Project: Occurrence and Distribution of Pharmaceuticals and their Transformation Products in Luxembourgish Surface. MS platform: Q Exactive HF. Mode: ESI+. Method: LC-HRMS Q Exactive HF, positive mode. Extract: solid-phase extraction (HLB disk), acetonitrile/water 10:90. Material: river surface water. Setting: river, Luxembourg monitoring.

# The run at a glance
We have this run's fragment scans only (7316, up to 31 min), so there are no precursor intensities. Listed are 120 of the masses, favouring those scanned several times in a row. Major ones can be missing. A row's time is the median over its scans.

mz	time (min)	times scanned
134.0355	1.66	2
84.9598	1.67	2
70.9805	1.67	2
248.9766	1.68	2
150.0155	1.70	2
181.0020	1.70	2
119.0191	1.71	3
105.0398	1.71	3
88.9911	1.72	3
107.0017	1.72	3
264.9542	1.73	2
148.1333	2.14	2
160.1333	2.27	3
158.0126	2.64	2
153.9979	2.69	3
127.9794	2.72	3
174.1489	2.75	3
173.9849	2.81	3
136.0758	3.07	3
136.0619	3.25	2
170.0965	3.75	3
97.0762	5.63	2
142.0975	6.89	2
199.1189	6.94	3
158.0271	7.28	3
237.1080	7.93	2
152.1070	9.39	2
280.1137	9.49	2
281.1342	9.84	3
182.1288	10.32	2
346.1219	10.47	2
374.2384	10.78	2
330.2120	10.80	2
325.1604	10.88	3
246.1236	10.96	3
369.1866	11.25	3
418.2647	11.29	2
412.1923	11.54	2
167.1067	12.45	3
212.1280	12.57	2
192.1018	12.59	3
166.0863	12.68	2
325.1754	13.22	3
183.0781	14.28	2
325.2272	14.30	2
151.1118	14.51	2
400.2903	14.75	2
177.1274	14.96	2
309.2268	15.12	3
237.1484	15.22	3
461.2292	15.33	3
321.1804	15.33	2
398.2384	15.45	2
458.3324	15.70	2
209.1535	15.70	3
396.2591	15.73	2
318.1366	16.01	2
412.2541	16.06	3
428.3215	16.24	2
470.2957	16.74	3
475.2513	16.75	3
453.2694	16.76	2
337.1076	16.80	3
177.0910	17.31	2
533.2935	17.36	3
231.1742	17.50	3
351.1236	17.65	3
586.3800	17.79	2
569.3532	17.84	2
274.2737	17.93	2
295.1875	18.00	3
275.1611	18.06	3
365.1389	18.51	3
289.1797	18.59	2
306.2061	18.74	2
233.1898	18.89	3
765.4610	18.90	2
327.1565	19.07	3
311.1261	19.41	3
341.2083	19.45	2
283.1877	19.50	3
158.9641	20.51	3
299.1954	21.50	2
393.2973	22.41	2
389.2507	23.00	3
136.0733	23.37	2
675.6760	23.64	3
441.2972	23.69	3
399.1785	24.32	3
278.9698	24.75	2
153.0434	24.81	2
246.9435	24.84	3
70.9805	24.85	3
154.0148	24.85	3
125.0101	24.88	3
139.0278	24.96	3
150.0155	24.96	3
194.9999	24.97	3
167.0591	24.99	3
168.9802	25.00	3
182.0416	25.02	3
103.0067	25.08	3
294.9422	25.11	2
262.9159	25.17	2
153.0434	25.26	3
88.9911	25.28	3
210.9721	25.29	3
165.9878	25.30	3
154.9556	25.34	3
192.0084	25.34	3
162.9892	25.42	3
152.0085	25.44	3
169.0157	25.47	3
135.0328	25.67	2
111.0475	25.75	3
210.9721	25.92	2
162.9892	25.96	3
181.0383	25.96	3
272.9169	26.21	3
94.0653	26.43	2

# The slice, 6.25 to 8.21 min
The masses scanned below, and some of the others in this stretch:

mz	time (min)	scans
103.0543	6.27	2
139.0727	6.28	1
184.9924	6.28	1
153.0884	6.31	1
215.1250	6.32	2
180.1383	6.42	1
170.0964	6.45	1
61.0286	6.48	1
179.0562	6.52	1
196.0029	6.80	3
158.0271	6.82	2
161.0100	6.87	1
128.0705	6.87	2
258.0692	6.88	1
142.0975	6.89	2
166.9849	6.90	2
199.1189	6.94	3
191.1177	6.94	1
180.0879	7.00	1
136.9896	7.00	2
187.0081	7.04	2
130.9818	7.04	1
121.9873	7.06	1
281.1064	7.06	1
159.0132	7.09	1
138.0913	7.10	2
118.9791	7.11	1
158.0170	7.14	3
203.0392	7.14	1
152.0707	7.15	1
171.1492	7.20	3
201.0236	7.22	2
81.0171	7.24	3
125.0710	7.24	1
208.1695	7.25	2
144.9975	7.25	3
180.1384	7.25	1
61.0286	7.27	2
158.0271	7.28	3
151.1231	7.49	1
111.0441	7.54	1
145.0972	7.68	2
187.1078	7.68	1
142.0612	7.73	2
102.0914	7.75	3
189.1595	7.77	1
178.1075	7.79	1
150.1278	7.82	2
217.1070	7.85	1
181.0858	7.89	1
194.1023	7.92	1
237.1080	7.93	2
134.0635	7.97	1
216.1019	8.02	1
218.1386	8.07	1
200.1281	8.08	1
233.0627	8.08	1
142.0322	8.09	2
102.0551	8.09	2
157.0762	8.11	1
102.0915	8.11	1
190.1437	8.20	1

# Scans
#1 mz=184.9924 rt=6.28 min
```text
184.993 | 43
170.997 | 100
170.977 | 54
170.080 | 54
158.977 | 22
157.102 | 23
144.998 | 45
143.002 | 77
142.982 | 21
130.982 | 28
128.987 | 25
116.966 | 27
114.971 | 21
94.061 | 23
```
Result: Likely iron adduct ion: FeC9H7N+. Estimated probability 0.94.

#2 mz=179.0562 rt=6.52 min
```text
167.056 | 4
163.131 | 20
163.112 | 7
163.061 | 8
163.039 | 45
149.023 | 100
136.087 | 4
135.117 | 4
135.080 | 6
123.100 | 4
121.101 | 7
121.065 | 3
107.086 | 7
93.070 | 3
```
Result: Fragments with one fitting formula: 163.061 C6H11O5+.

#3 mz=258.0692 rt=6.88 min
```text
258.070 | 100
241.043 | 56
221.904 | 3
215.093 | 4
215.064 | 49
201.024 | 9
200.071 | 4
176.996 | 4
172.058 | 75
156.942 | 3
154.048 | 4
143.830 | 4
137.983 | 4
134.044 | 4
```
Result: Mass differences fit NH3 to 241.043, HNCO to 215.064. Candidate ion formulas, none certain: C7H13N3NaO6+ 0.19.

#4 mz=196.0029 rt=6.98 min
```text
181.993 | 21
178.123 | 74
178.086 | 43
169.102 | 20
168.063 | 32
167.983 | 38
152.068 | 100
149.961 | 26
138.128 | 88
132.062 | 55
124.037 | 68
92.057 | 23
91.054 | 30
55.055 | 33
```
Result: Reads as inorganic or metal-containing ion. A better scan would help confirm this. Estimated probability 0.78.

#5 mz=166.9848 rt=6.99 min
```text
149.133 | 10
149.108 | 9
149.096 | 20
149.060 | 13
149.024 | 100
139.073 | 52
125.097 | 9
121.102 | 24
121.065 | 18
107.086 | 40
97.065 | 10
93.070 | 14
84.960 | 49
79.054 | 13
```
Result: Unknown.

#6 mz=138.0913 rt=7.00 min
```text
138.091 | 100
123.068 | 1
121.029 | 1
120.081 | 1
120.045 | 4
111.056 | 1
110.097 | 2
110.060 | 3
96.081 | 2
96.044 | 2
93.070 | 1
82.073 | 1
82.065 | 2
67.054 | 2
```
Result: Ion formula C8H12NO+; adduct and structure open. Estimated probability 0.97.
Annotated peaks:
67.054 C5H7+ (C3H5NO lost)
82.065 C5H8N+ (C3H4O lost)
93.070 C7H9+ (CH3NO lost)
96.044 C5H6NO+ (C3H6 lost)
96.081 C6H10N+ (C2H2O lost)
110.060 C6H8NO+ (C2H4 lost)
110.097 C7H12N+ (CO lost)
120.081 C8H10N+ (H2O lost)
123.068 C7H9NO+•
138.091 C8H12NO+ (precursor)

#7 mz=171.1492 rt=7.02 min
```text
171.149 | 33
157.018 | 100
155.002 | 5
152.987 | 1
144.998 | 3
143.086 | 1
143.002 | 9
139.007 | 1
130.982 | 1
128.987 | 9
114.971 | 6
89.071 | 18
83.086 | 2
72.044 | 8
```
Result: Best ion formula, uncertain: C9H19N2O+. Much of the strong signal is not assigned to this ion.

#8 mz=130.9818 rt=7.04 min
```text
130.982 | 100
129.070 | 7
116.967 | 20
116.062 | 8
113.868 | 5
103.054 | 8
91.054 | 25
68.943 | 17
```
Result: Unassigned.

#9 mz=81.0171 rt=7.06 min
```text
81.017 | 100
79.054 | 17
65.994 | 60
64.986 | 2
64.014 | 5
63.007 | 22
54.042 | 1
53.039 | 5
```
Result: Mass differences fit H2O to 63.007.

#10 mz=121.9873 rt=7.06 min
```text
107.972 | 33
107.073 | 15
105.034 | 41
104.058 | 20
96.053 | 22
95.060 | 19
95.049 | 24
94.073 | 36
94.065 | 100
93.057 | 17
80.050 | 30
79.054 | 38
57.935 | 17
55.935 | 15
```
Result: Not annotated.

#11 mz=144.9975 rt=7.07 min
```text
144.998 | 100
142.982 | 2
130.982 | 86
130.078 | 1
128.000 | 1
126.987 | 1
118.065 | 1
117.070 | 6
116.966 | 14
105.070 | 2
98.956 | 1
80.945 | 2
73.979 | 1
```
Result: Reads as inorganic or metal-containing ion. Estimated probability 0.80.

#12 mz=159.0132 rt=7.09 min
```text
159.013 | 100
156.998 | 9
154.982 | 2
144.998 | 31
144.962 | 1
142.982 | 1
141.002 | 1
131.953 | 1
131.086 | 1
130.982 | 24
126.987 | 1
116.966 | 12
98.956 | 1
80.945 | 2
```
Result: Reads as inorganic or metal-containing ion. A better scan would help confirm this. Estimated probability 0.78.

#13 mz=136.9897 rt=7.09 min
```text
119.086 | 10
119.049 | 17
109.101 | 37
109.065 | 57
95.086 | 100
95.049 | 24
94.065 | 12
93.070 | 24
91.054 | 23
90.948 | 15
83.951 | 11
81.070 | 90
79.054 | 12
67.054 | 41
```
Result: Likely iron adduct ion: FeC2H9O3+. A better scan would help confirm this. Estimated probability 0.95.

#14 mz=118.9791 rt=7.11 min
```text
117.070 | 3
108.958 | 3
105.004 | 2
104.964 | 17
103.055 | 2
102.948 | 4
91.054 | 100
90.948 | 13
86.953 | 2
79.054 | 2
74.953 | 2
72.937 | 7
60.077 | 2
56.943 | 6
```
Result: Mass differences fit C2H4 to 90.948.

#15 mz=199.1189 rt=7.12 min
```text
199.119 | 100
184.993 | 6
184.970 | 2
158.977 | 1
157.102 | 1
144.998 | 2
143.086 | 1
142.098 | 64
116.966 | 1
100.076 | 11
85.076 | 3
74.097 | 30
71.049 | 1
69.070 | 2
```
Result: [M+H]+ of C8H14N4O2; best candidate, uncertain: Mebicar, CN1C(=O)N(C)C2C1N(C)C(=O)N2C. Estimated probability 0.68. Likely class: Azolidines.
Annotated peaks:
74.097 C4H12N+
85.076 C4H9N2+
100.076 C5H10NO+ (C3H5N3O lost)
142.098 C6H12N3O+ (C2H3NO lost)
199.119 C8H15N4O2+ (precursor)
Candidates for C8H14N4O2 [M+H]+, with the chance of each:
Mebicar, CN1C(=O)N(C)C2C1N(C)C(=O)N2C 0.68
none of these 0.32

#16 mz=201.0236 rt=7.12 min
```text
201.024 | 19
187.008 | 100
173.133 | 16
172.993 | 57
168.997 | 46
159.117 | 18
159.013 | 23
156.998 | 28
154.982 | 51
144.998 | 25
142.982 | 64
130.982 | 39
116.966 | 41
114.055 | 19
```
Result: Mass differences fit C2H4 to 172.993, CH4O to 168.997, C2H2O to 159.013, C2H6O to 154.982.

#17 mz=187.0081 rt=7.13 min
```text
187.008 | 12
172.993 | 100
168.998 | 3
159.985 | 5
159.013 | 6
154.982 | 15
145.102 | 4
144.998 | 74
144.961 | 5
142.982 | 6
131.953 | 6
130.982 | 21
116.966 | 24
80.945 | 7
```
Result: Mass differences fit CH4O to 154.982, C2H2O to 144.998.

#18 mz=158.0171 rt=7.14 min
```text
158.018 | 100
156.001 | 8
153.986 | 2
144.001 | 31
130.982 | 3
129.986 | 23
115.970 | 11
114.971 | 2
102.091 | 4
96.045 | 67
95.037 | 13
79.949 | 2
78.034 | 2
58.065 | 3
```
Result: Mass differences fit C2H4 to 129.986, C3H6 to 115.970.

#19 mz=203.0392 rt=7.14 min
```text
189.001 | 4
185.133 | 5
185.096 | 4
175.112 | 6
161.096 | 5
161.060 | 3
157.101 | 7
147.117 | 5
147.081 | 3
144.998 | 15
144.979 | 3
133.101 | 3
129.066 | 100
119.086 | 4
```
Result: Not annotated.

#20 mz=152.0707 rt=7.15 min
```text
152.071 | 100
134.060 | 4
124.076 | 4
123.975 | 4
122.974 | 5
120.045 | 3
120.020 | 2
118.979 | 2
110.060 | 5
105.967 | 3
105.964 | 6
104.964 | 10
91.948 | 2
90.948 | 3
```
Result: Ion formula C8H10NO2+; adduct and structure open.

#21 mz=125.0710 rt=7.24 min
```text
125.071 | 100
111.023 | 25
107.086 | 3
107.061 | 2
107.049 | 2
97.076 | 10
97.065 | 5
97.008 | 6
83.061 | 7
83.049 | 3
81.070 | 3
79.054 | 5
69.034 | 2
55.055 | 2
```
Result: C6H9N2O+; most likely C6H8N2O as [M+H]+. No structure assigned.

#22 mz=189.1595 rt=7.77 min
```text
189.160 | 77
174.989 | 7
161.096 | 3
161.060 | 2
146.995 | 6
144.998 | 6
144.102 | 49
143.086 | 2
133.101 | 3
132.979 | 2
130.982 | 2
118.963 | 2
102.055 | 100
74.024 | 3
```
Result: Ion formula C9H21N2O2+; adduct and structure open. Estimated probability 0.99.
Annotated peaks:
102.055 C4H8NO2+ (C5H13N lost)
144.102 C7H14NO2+ (C2H7N lost)
189.160 C9H21N2O2+ (precursor)

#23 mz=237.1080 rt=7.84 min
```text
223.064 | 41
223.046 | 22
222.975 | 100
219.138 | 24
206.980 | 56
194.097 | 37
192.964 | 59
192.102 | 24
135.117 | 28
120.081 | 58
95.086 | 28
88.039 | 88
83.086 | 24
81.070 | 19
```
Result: Fragments with one fitting formula: 135.117 C10H15+, 95.086 C7H11+, 88.039 C3H6NO2+, 83.086 C6H11+, 81.070 C6H9+.

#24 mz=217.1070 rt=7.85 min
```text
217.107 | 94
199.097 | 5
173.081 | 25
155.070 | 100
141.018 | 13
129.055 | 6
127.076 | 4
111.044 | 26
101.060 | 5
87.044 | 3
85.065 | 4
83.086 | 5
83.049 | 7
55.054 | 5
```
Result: Ion formula C10H17O5+; adduct and structure open. Estimated probability 0.99.
Annotated peaks:
55.054 C4H7+
83.049 C5H7O+
83.086 C6H11+
85.065 C5H9O+
101.060 C5H9O2+
111.044 C6H7O2+
127.076 C7H11O2+ (C3H6O3 lost)
129.055 C6H9O3+ (C4H8O2 lost)
155.070 C8H11O3+ (C2H6O2 lost)
173.081 C8H13O4+ (C2H4O lost)
199.097 C10H15O4+ (H2O lost)
217.107 C10H17O5+ (precursor)

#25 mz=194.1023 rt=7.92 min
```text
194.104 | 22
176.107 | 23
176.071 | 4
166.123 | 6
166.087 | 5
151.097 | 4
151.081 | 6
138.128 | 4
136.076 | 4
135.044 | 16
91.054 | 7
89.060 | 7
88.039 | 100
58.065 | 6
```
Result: [M+H]+ of C7H15NO5; best candidate, uncertain: 2-[2-(2-hydroxyethoxy)ethoxy]ethyl carbamate, NC(=O)OCCOCCOCCO. Estimated probability 0.57. Likely class: Carboxylic acids and derivatives.
Annotated peaks:
58.065 C3H8N+
88.039 C3H6NO2+
89.060 C4H9O2+
151.097 C6H15O4+ (HNCO lost)
194.104 C7H16NO5+ (precursor)
Candidates for C7H15NO5 [M+H]+, with the chance of each:
2-[2-(2-hydroxyethoxy)ethoxy]ethyl carbamate, NC(=O)OCCOCCOCCO 0.57
none of these 0.43

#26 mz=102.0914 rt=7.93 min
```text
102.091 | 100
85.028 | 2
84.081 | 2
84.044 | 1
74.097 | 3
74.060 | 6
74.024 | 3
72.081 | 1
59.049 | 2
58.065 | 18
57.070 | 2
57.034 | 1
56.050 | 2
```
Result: Ion formula C5H12NO+; adduct and structure open. Estimated probability 1.00.
Annotated peaks:
56.050 C3H6N+ (C2H6O lost)
57.070 C4H9+ (CH3NO lost)
58.065 C3H8N+ (C2H4O lost)
59.049 C3H7O+ (C2H5N lost)
74.060 C3H8NO+ (C2H4 lost)
74.097 C4H12N+ (CO lost)
84.081 C5H10N+ (H2O lost)
102.091 C5H12NO+ (precursor)

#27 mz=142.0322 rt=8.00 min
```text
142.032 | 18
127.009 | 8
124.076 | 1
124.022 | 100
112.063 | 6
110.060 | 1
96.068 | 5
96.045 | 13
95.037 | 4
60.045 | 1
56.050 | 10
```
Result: Ion formula C6H8NOS+; adduct and structure open. Estimated probability 1.00.
Annotated peaks:
56.050 C3H6N+ (C3H2OS lost)
96.045 C5H6NO+ (CH2S lost)
124.022 C6H6NS+ (H2O lost)
142.032 C6H8NOS+ (precursor)

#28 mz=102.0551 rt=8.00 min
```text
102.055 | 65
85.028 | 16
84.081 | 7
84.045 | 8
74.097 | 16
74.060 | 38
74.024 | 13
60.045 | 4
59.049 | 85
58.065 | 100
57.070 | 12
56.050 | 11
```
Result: C4H8NO2+; most likely C4H7NO2 as [M+H]+. No structure assigned. Estimated probability 0.96.
Annotated peaks:
56.050 C3H6N+ (CH2O2 lost)
58.065 C3H8N+ (CO2 lost)
59.049 C3H7O+ (HNCO lost)
74.024 C2H4NO2+ (C2H4 lost)
74.060 C3H8NO+ (CO lost)
84.045 C4H6NO+ (H2O lost)
85.028 C4H5O2+ (NH3 lost)
102.055 C4H8NO2+ (precursor)
Candidates for C4H7NO2 [M+H]+, with the chance of each:
prop-2-enyl carbamate, C=CCOC(N)=O 0.32
none of these 0.68

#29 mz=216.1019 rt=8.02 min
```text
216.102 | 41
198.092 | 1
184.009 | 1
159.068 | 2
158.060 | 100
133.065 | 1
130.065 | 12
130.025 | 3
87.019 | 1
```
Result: C13H14NO2+; most likely C13H13NO2 as [M+H]+. No structure assigned. Estimated probability 0.98.
Annotated peaks:
130.065 C9H8N+ (C4H6O2 lost)
158.060 C10H8NO+ (C3H6O lost)
216.102 C13H14NO2+ (precursor)

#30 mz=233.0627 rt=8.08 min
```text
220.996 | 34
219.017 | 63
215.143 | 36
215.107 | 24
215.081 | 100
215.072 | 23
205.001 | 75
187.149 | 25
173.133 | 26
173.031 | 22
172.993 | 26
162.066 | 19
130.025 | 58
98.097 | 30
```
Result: Unknown.

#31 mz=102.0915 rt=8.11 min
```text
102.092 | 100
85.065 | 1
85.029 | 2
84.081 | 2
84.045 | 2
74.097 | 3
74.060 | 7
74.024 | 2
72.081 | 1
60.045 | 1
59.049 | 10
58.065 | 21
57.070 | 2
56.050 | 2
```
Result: Ion formula C5H12NO+; adduct and structure open. Estimated probability 1.00.
Annotated peaks:
56.050 C3H6N+ (C2H6O lost)
57.070 C4H9+ (CH3NO lost)
58.065 C3H8N+ (C2H4O lost)
59.049 C3H7O+ (C2H5N lost)
74.060 C3H8NO+ (C2H4 lost)
74.097 C4H12N+ (CO lost)
84.081 C5H10N+ (H2O lost)
102.092 C5H12NO+ (precursor)

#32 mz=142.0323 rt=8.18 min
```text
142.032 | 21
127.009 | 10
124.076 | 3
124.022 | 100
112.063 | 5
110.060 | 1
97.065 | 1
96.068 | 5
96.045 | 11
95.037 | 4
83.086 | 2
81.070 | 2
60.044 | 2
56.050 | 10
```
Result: Ion formula C6H8NOS+; adduct and structure open. Estimated probability 1.00.
Annotated peaks:
56.050 C3H6N+ (C3H2OS lost)
96.045 C5H6NO+ (CH2S lost)
124.022 C6H6NS+ (H2O lost)
142.032 C6H8NOS+ (precursor)

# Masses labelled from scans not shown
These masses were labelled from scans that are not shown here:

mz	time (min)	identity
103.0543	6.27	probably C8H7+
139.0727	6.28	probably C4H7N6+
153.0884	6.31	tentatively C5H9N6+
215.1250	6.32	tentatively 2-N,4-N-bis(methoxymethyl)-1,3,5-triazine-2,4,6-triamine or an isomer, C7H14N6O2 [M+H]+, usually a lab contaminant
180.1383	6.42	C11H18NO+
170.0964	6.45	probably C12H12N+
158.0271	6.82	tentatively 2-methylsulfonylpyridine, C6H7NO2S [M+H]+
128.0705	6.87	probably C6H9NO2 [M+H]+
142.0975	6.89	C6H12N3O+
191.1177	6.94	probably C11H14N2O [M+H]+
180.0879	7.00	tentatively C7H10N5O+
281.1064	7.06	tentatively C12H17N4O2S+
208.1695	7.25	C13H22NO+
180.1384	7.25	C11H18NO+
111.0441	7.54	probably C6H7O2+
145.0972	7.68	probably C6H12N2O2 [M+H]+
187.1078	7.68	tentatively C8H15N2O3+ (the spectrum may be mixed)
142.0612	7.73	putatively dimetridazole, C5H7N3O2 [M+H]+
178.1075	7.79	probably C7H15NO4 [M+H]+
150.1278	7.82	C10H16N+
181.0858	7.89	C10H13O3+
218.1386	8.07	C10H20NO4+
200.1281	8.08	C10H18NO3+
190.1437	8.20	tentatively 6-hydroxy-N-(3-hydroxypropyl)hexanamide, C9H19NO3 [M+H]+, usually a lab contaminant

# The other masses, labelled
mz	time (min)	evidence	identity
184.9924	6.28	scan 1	probably an iron adduct ion
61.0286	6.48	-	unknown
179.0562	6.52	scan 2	unknown
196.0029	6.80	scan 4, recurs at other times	probably an inorganic or metal-containing ion (perhaps background, or a peak's tail)
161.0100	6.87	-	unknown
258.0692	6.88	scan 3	unknown
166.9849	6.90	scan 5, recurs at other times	unknown (perhaps background, or a peak's tail)
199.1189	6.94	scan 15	tentatively Mebicar, C8H14N4O2 [M+H]+
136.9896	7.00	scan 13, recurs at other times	probably an iron adduct ion (perhaps background, or a peak's tail)
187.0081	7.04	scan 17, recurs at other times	unknown (perhaps background, or a peak's tail)
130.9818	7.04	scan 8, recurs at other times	unknown (perhaps background, or a peak's tail)
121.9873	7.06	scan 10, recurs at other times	unknown (perhaps background, or a peak's tail)
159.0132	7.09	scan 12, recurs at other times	probably an inorganic or metal-containing ion (perhaps background, or a peak's tail)
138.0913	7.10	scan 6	C8H12NO+
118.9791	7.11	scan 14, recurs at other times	unknown (perhaps background, or a peak's tail)
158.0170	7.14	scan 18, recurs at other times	unknown (perhaps background, or a peak's tail)
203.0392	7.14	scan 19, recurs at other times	unknown (perhaps background, or a peak's tail)
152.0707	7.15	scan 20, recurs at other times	probably C8H10NO2+ (perhaps background, or a peak's tail)
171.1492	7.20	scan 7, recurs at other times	tentatively C9H19N2O+ (the spectrum may be mixed) (perhaps background, or a peak's tail)
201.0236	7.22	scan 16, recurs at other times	unknown (perhaps background, or a peak's tail)
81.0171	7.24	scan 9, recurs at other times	unknown (perhaps background, or a peak's tail)
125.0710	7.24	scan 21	probably C6H8N2O [M+H]+
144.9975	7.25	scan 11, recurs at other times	probably an inorganic or metal-containing ion (perhaps background, or a peak's tail)
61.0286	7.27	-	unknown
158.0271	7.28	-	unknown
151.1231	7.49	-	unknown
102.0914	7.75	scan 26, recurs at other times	C5H12NO+ (perhaps background, or a peak's tail)
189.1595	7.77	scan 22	C9H21N2O2+
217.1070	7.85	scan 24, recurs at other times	C10H17O5+ (perhaps background, or a peak's tail)
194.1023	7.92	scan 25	tentatively 2-[2-(2-hydroxyethoxy)ethoxy]ethyl carbamate, C7H15NO5 [M+H]+, usually a lab contaminant
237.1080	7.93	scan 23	unknown
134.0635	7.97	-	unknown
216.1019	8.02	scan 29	probably C13H13NO2 [M+H]+
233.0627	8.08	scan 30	unknown
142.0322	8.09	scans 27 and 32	C6H8NOS+
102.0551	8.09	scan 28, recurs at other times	probably C4H7NO2 [M+H]+ (perhaps background, or a peak's tail)
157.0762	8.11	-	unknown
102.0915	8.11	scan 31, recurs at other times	C5H12NO+ (perhaps background, or a peak's tail)